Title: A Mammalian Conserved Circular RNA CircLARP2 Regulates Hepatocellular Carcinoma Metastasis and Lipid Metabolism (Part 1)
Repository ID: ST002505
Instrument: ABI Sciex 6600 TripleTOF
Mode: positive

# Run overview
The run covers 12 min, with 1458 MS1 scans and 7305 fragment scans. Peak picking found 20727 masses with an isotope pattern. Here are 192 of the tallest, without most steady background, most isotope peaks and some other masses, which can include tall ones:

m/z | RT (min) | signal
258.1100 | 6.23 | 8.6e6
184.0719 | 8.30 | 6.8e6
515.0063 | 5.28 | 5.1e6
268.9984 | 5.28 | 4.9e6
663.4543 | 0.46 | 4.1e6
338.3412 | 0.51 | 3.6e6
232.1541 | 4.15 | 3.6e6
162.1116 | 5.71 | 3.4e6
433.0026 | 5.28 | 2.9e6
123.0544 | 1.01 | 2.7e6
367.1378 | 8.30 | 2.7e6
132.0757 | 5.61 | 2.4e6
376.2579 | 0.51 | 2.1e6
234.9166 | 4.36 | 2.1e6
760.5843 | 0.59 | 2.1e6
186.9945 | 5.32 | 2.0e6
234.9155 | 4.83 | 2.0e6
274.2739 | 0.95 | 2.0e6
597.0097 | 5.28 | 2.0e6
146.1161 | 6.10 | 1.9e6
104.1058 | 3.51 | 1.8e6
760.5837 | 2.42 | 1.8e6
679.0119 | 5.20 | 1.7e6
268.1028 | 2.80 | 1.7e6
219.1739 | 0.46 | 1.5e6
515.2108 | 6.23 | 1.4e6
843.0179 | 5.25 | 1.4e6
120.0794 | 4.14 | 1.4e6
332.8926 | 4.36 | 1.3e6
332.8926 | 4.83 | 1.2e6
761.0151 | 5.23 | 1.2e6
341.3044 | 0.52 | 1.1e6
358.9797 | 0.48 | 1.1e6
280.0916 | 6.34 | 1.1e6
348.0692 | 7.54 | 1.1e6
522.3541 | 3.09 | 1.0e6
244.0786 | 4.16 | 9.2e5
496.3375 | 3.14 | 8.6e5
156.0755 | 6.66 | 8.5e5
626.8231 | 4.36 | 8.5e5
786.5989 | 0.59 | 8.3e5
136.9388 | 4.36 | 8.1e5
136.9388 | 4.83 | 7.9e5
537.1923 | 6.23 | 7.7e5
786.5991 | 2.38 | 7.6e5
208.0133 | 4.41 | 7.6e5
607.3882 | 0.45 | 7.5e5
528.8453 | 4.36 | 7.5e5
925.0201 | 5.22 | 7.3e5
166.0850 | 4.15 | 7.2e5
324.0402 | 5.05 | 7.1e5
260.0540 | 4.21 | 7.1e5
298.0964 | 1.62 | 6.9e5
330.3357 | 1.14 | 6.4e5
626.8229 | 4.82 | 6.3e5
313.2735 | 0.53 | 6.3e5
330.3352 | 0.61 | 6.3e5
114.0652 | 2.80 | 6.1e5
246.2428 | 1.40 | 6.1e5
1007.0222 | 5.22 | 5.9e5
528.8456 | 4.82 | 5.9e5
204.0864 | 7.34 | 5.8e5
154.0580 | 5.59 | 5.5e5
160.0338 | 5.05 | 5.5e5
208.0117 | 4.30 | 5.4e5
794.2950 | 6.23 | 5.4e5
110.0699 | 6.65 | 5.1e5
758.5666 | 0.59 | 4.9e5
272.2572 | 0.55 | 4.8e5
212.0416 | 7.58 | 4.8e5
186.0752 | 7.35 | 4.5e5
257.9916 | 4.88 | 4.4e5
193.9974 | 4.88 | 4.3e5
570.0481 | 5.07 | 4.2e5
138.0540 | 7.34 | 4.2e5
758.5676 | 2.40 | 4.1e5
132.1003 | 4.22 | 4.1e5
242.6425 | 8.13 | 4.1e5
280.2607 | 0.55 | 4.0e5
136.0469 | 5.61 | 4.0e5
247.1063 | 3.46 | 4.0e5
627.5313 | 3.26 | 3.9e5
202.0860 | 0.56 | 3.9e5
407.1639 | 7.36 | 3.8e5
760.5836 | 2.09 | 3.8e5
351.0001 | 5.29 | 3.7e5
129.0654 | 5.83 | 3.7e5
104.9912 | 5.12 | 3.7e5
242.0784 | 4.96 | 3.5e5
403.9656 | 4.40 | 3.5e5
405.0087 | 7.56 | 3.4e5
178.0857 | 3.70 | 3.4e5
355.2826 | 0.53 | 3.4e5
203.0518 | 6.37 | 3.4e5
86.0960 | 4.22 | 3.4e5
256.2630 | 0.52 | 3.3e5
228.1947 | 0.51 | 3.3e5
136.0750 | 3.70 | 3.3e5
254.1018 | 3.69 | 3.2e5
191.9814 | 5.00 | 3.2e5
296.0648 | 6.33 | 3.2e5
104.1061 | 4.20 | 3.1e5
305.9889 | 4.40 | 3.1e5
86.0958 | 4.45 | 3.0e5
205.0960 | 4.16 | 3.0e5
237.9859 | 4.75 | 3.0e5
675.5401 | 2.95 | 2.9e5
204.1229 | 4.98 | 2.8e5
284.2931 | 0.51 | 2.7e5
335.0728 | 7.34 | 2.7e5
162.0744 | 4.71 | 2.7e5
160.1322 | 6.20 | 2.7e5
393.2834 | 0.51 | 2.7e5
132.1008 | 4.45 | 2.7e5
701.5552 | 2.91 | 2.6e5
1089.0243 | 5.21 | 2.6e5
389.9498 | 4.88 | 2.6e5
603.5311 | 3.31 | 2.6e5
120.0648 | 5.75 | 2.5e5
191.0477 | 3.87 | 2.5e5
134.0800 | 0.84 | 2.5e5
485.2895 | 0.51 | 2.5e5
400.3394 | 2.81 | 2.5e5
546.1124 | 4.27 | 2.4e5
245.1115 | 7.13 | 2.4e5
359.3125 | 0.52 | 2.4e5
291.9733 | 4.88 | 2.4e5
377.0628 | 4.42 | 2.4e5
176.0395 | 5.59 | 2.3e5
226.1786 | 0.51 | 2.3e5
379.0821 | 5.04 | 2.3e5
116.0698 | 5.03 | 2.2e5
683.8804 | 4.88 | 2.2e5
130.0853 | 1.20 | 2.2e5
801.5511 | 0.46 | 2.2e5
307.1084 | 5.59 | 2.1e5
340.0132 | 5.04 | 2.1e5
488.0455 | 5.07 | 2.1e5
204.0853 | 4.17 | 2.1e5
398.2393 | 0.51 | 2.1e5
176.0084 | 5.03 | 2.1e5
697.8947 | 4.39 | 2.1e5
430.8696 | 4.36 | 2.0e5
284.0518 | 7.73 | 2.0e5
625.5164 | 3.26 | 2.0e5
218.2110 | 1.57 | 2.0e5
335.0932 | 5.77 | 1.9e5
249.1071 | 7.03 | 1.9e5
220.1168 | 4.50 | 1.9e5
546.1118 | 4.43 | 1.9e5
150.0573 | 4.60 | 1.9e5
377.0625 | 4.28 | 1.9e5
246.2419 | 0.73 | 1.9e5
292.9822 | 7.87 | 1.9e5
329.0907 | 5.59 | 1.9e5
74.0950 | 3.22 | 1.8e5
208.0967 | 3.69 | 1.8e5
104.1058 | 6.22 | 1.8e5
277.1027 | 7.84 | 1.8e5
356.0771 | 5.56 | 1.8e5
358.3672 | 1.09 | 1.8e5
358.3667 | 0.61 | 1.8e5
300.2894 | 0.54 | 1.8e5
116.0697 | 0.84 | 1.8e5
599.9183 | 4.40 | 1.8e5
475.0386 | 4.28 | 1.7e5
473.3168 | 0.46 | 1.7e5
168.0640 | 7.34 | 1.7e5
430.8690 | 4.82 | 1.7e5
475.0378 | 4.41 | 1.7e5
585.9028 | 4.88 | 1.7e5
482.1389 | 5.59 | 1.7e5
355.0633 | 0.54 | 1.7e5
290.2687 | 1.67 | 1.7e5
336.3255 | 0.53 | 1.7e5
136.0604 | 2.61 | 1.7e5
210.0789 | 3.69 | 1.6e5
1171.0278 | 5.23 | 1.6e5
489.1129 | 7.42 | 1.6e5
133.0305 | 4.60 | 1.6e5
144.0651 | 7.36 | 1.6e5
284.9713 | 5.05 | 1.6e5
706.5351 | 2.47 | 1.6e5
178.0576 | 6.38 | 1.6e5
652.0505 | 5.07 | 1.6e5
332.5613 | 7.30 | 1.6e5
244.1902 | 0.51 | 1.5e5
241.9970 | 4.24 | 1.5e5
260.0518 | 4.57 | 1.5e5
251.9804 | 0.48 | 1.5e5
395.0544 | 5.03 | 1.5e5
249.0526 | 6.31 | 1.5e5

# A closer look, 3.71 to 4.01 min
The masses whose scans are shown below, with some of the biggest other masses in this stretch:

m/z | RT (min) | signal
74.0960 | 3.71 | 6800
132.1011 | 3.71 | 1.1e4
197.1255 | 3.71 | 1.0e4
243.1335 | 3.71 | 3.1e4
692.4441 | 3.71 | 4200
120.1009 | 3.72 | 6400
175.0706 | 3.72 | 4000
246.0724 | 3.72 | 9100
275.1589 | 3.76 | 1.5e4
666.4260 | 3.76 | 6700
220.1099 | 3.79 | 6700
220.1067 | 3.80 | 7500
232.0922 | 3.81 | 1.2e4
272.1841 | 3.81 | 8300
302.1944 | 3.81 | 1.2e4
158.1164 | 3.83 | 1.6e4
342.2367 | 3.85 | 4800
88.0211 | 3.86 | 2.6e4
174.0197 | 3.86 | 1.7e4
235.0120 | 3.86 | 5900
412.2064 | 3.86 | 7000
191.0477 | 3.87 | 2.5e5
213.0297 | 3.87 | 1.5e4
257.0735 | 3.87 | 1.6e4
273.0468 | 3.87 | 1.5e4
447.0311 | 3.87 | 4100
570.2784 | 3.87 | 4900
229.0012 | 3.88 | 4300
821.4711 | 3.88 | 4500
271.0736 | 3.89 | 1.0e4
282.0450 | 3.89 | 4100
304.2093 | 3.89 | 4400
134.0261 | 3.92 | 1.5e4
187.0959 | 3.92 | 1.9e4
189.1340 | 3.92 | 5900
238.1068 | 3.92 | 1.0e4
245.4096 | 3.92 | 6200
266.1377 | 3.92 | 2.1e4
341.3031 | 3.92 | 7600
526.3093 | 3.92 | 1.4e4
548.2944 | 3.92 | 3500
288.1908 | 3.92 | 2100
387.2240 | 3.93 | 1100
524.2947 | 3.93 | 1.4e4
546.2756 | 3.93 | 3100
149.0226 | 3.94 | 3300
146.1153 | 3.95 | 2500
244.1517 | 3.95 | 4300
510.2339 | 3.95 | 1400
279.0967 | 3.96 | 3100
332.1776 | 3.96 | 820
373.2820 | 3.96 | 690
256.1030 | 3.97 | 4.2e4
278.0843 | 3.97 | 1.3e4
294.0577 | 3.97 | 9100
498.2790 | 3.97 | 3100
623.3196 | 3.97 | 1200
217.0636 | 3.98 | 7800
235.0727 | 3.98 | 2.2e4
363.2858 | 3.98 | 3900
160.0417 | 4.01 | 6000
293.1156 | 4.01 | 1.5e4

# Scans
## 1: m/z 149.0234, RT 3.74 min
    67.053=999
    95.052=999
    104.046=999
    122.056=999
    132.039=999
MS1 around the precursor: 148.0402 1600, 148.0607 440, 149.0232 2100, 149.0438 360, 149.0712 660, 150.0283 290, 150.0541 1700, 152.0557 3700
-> Ion formula probably C8H5O3+. Much of the strong signal is not assigned to this ion.

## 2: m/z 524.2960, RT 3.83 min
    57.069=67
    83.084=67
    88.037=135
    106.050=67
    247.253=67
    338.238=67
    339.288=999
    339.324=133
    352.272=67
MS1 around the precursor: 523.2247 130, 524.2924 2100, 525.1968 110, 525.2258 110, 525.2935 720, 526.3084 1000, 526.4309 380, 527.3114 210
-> Composition C24H47NO9P+; not identified further. Estimated probability 0.98. Class: Glycerophospholipids. This scan alone may not settle the call.
Assigned peaks:
57.069 C4H9+
106.050 C3H8NO3+
339.288 C21H39O3+ (C3H8NO6P lost)
339.324 C22H43O2+ (C2H4NO7P lost)
352.272 C17H38NO6+ (C7H9O3P lost)

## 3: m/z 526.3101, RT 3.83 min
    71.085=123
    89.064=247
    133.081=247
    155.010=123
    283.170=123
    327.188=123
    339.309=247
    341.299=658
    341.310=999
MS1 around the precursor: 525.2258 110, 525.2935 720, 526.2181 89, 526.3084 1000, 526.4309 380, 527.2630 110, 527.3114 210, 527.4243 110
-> Composition C24H49NO9P+; not identified further. This scan alone may not settle the call.

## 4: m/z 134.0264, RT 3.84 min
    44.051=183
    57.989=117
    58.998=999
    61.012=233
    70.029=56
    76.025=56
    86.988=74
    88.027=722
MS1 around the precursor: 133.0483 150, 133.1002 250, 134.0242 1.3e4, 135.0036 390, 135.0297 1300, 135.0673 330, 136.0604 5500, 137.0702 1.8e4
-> Composition C4H8NO2S+; not identified further. Much of the strong signal is not assigned to this ion.

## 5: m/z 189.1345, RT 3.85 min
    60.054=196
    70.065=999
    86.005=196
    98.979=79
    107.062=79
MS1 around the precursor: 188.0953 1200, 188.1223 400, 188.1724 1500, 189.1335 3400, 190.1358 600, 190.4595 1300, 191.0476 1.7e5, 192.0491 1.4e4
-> Ion formula probably C7H17N4O2+. The call may need more than this one scan. Estimated probability 0.78.
Assigned peaks:
70.065 C4H8N+ (C3H9N3O2 lost)
107.062 C6H7N2+
Structure candidates for C7H16N4O2 [M+H]+, most likely first:
Arginine methyl ester, COC(=O)C(N)CCCN=C(N)N 16%
something else 84%

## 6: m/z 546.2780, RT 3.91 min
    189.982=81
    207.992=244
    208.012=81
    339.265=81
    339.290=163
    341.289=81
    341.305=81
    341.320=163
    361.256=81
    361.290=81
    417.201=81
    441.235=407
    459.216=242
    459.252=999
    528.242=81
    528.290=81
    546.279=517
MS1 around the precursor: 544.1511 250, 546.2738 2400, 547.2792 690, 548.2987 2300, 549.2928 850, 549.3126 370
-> Probably LPS 18:1, C24H46NO9P, as [M+Na]+. Estimated probability 0.71.
Assigned peaks:
339.290 C21H39O3+
341.305 C21H41O3+
361.256 C19H37O6+ (C5H9NNaO3P lost)
441.235 C21H39NaO6P+ (C3H7NO3 lost)
459.216 C22H36O8P+
546.279 C24H46NNaO9P+ (precursor)

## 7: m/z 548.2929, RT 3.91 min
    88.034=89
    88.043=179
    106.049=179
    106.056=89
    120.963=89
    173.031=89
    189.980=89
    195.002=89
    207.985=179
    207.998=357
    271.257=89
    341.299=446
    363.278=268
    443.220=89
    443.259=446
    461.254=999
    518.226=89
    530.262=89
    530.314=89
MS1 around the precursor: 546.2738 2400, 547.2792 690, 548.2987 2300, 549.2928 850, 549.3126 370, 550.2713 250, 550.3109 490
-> Tentatively the lipid LPS 18:0 (C24H48NO9P, [M+Na]+). This scan alone may not settle the call. Estimated probability 0.66.
Assigned peaks:
106.049 C3H8NO3+
195.002 C3H9NaO6P+
207.998 C3H8NNaO6P+

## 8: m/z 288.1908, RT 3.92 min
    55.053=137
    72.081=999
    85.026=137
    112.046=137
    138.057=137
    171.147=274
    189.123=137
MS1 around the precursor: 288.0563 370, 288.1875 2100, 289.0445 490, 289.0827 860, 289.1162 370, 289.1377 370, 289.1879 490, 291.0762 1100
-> Likely formula C13H25N3O4 ([M+H]+, ion C13H26N3O4+). Estimated probability 0.94.
Assigned peaks:
55.053 C4H7+
72.081 C4H10N+
189.123 C8H17N2O3+ (C5H9NO lost)
Structure candidates for C13H25N3O4 [M+H]+, most likely first:
Val-Val-Ala, CC(NC(=O)C(NC(=O)C(N)C(C)C)C(C)C)C(=O)O 27%
Val-Ala-Val, CC(NC(=O)C(N)C(C)C)C(=O)NC(C(=O)O)C(C)C 7%
something else 66%

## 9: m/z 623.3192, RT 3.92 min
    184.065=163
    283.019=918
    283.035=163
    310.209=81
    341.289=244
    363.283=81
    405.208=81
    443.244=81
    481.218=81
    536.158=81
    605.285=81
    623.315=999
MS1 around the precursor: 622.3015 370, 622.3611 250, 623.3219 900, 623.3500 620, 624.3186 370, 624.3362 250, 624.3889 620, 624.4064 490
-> Tentatively the lipid LPI 18:0 (C27H53O12P, [M+Na]+). This scan alone may not settle the call. Estimated probability 0.68.
Assigned peaks:
363.283 C21H40NaO3+
623.315 C27H53NaO12P+ (precursor)

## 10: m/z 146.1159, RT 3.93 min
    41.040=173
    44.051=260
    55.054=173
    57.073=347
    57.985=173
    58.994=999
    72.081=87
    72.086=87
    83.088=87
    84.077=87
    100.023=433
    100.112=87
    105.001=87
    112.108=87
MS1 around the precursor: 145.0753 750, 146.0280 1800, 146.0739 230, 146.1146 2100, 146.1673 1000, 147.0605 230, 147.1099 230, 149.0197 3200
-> Composition C7H16NO2+; not identified further. Much of the strong signal is not assigned to this ion. The spectrum may be mixed.

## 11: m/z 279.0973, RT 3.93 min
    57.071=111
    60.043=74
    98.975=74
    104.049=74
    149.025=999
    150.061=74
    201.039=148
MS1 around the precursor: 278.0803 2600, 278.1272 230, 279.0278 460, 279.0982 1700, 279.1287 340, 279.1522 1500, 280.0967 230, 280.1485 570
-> Ion formula probably C13H15N2O5+. The call may need more than this one scan. Estimated probability 0.82. The spectrum may be mixed.
Assigned peaks:
57.071 C4H9+
104.049 C7H6N+ (C6H9NO5 lost)
Structure candidates for C13H14N2O5 [M+H]+, most likely first:
2-acetamido-4-(2-formamidophenyl)-4-oxobutanoic acid, CC(=O)NC(CC(=O)c1ccccc1NC=O)C(=O)O (in silico) 11%
CC(=O)C(=O)NC(CC(=O)c1ccccc1N)C(=O)O 3%
something else 86%

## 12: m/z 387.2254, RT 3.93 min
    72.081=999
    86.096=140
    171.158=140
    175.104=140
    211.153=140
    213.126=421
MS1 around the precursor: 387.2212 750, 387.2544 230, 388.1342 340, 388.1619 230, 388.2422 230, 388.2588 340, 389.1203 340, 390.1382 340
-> Likely formula C17H30N4O6 ([M+H]+, ion C17H31N4O6+). This scan alone may not settle the call. Estimated probability 0.87.
Assigned peaks:
72.081 C4H10N+
86.096 C5H12N+
213.126 C15H17O+
Structure candidates for C17H30N4O6 [M+H]+, most likely first:
CC(=O)NC(C)C(=O)NC(C(=O)NC(C(=O)NCC(=O)O)C(C)C)C(C)C (in silico) 11%
something else 89%

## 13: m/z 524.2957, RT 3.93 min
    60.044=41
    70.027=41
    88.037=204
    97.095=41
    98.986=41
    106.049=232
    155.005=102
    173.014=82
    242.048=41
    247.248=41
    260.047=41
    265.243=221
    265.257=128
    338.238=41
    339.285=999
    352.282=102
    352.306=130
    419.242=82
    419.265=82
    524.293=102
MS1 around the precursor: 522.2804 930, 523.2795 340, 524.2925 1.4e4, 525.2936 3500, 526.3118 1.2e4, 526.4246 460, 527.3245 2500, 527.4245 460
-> Appears at about the same time as scan 6, and the two masses fit one molecule, C24H46NO9P, as [M+Na]+ there and [M+H]+ here. The ion is then C24H47NO9P+.

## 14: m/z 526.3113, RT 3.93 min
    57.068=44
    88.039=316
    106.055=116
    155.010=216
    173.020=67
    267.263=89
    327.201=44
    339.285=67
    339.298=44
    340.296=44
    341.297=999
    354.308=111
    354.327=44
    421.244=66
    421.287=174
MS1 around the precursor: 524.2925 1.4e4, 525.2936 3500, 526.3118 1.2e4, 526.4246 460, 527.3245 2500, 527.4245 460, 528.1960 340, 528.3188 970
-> Appears at about the same time as scan 7, and the two masses fit one molecule, C24H48NO9P, as [M+Na]+ there and [M+H]+ here. Probably LPS 18:0, C24H48NO9P, as [M+H]+. Estimated probability 0.79.
Assigned peaks:
88.039 C3H6NO2+
155.010 C3H8O5P+
173.020 C3H10O6P+

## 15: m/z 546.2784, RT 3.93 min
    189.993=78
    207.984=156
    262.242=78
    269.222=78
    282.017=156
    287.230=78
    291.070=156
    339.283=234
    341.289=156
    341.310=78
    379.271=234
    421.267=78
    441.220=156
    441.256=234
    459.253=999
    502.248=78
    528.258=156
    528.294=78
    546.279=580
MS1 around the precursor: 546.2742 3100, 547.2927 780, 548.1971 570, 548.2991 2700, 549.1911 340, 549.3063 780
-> Tentatively the lipid LPS 18:1 (C24H46NO9P, [M+Na]+). This scan alone may not settle the call. Estimated probability 0.66.

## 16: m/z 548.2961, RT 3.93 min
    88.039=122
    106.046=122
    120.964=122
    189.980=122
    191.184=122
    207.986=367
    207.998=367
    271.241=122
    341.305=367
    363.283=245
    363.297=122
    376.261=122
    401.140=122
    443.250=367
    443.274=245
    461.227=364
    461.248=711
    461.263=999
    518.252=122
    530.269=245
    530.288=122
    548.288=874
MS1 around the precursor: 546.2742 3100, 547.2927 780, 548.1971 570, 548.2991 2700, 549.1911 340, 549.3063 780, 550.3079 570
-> Appears at about the same time as scan 14, and the two masses fit one molecule, C24H48NO9P, as [M+H]+ there and [M+Na]+ here. Going by this scan only: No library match. Formula: undetermined. Losses from the precursor: H2O to 530.288. Fragments with one fitting formula: 88.039 C3H6NO2+.

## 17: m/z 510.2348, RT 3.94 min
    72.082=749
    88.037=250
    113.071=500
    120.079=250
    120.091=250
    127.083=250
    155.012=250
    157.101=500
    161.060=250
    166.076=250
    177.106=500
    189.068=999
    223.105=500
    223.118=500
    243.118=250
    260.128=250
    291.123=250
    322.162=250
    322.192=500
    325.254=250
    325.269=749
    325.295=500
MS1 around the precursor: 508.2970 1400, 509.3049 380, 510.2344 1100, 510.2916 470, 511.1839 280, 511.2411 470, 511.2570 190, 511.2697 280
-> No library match. Formula: undetermined. Fragments with one fitting formula: 157.101 C12H13+, 113.071 C5H9N2O+.

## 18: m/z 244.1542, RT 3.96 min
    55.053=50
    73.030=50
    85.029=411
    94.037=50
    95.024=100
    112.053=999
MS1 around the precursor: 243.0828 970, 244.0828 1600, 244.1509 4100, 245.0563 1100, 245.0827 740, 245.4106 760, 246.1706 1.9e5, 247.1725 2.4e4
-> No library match. Candidate ion formulas, none certain: C12H22NO4+ 0.55. Under C12H22NO4+: fragments: 85.029 C4H5O2+, 55.053 C4H7+.

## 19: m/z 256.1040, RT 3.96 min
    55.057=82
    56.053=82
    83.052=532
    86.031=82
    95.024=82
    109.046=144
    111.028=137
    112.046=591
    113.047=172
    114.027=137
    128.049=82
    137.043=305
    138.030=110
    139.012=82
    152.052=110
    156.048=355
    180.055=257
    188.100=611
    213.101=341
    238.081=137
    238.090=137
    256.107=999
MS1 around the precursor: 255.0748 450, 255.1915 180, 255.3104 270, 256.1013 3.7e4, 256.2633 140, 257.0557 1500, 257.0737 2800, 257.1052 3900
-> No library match. Formula: undetermined. Fragments with one fitting formula: 139.012 C5H3N2O3+, 128.049 C9H6N+.

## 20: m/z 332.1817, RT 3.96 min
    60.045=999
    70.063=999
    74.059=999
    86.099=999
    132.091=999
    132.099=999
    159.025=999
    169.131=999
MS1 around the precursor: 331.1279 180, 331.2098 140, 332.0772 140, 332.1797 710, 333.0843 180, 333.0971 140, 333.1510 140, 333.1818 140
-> Ion formula probably C19H26NO4+. The call may need more than this one scan. Much of the strong signal is not assigned to this ion.

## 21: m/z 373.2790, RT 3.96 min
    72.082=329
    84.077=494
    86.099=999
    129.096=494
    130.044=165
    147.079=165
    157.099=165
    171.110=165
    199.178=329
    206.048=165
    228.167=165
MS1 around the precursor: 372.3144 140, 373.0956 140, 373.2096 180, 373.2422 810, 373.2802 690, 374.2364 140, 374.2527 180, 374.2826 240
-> Ion formula probably C18H37N4O4+. The call may need more than this one scan. Much of the strong signal is not assigned to this ion. The spectrum may be mixed.

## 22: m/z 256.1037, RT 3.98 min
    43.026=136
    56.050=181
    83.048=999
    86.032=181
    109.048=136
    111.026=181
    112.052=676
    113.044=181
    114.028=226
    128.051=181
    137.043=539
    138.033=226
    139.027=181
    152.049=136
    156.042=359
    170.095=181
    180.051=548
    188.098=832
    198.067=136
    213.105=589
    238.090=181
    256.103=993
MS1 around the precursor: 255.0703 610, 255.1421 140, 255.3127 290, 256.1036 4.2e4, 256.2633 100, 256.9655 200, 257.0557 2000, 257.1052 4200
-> Ion formula probably C9H14N5O4+. Another ion of the same compound would help confirm this. Estimated probability 0.76.
Assigned peaks:
56.050 C3H6N+
114.028 C3H4N3O2+ (C6H10N2O2 lost)
180.051 C6H6N5O2+ (C3H8O2 lost)
256.103 C9H14N5O4+ (precursor)

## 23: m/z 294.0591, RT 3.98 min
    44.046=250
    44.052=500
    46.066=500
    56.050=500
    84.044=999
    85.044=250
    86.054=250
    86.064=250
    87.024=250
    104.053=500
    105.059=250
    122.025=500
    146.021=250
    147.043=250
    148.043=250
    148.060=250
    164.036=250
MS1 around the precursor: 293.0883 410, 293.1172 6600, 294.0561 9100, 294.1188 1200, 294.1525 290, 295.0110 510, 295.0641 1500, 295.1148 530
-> Appears at about the same time as scan 22, and together they fit one molecule, C9H13N5O4, as [M+H]+ there and [M+K]+ here. Going by this scan only: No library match. Formula: undetermined. Fragments with one fitting formula: 84.044 C4H6NO+, 56.050 C3H6N+, 46.066 C2H8N+.

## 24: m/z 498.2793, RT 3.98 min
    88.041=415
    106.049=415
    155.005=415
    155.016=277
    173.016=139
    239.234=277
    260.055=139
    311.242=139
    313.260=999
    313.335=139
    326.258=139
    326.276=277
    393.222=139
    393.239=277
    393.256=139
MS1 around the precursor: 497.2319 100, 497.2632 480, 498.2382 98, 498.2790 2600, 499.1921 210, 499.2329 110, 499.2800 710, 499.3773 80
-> Probably LPS 16:0, C22H44NO9P, as [M+H]+. This scan alone may not settle the call. Estimated probability 0.74.
Assigned peaks:
106.049 C3H8NO3+
393.239 C19H38O6P+ (C3H7NO3 lost)

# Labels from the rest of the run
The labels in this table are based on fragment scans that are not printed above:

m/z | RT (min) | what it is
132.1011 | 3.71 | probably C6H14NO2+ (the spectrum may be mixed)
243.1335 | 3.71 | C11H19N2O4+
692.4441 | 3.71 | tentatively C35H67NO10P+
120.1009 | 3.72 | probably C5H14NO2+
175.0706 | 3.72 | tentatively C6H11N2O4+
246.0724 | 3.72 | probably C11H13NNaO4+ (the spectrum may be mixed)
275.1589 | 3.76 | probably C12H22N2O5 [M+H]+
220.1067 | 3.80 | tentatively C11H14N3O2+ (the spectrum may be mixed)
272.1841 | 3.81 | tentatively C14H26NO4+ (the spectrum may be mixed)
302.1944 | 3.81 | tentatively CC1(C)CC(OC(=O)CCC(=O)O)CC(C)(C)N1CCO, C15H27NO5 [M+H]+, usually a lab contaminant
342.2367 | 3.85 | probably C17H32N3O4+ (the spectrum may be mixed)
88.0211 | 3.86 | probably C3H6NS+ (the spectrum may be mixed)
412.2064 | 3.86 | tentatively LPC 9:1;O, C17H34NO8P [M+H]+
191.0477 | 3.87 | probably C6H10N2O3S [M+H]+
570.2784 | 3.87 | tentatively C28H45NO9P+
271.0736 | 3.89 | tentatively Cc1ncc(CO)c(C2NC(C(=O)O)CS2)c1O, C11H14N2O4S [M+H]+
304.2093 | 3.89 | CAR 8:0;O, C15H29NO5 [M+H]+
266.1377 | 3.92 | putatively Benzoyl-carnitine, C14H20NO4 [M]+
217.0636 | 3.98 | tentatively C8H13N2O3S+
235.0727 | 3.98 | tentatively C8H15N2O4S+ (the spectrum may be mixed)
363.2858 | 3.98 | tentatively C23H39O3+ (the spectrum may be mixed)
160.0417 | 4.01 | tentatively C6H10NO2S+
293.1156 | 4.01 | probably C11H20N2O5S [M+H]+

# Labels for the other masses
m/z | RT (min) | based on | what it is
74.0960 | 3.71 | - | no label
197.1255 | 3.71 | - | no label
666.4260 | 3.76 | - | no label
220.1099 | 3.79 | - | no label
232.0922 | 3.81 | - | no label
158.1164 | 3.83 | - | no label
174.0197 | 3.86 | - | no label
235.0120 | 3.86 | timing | probably [M+2Na-H]+ of the molecule that gives 191.0477 (C6H10N2O3S)
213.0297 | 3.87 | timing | probably [M+Na]+ of the molecule that gives 191.0477 (C6H10N2O3S)
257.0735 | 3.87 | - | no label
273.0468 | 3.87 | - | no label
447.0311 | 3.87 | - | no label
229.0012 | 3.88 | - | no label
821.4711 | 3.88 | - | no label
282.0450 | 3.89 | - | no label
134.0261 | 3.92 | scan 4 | probably C4H8NO2S+ (the spectrum may be mixed)
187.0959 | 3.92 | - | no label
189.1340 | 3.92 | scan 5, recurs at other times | tentatively C7H17N4O2+ (perhaps background, or a peak's tail)
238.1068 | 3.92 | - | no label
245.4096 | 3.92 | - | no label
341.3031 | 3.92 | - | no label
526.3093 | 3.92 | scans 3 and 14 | likely LPS 18:0, C24H48NO9P [M+H]+
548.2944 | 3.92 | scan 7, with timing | probably [M+Na]+ of the molecule that gives 526.3093 (likely LPS 18:0)
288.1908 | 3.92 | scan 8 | probably C13H25N3O4 [M+H]+
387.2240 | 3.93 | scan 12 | probably C17H30N4O6 [M+H]+
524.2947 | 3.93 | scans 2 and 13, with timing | probably [M+H]+ of the molecule that gives 546.2756 (likely LPS 18:1)
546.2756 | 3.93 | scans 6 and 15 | likely LPS 18:1, C24H46NO9P [M+Na]+
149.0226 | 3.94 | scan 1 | tentatively C8H5O3+ (the spectrum may be mixed)
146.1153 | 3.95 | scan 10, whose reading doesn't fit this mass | no label
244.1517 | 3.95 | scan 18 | no label
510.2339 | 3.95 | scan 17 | no label
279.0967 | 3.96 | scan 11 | tentatively C13H15N2O5+ (the spectrum may be mixed)
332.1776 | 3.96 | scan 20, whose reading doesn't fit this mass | no label
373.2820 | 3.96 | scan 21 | tentatively C18H37N4O4+ (the spectrum may be mixed)
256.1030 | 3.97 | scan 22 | tentatively C9H14N5O4+, which with 278.0843 and 294.0577 fits [M+H]+ of C9H13N5O4
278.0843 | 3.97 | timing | probably [M+Na]+ of the molecule that gives 256.1030 (tentatively C9H13N5O4)
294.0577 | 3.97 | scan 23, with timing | probably [M+K]+ of the molecule that gives 256.1030 (tentatively C9H13N5O4)
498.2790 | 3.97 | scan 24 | likely LPS 16:0, C22H44NO9P [M+H]+
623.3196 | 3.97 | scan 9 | tentatively LPI 18:0, C27H53O12P [M+Na]+

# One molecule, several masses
- At 3.87 min, 3 masses probably come from one molecule, C6H10N2O3S: 191.0477 [M+H]+, 213.0297 [M+Na]+ and 235.0120 [M+2Na-H]+.
- At 3.92 min, 2 masses probably come from one molecule, likely LPS 18:0 (C24H48NO9P): 526.3093 [M+H]+ and 548.2944 [M+Na]+.
- At 3.93 min, 2 masses probably come from one molecule, likely LPS 18:1 (C24H46NO9P): 546.2756 [M+Na]+ and 524.2947 [M+H]+.
- At 3.97 min, 3 masses probably come from one molecule, C9H13N5O4: 256.1030 [M+H]+, 278.0843 [M+Na]+ and 294.0577 [M+K]+.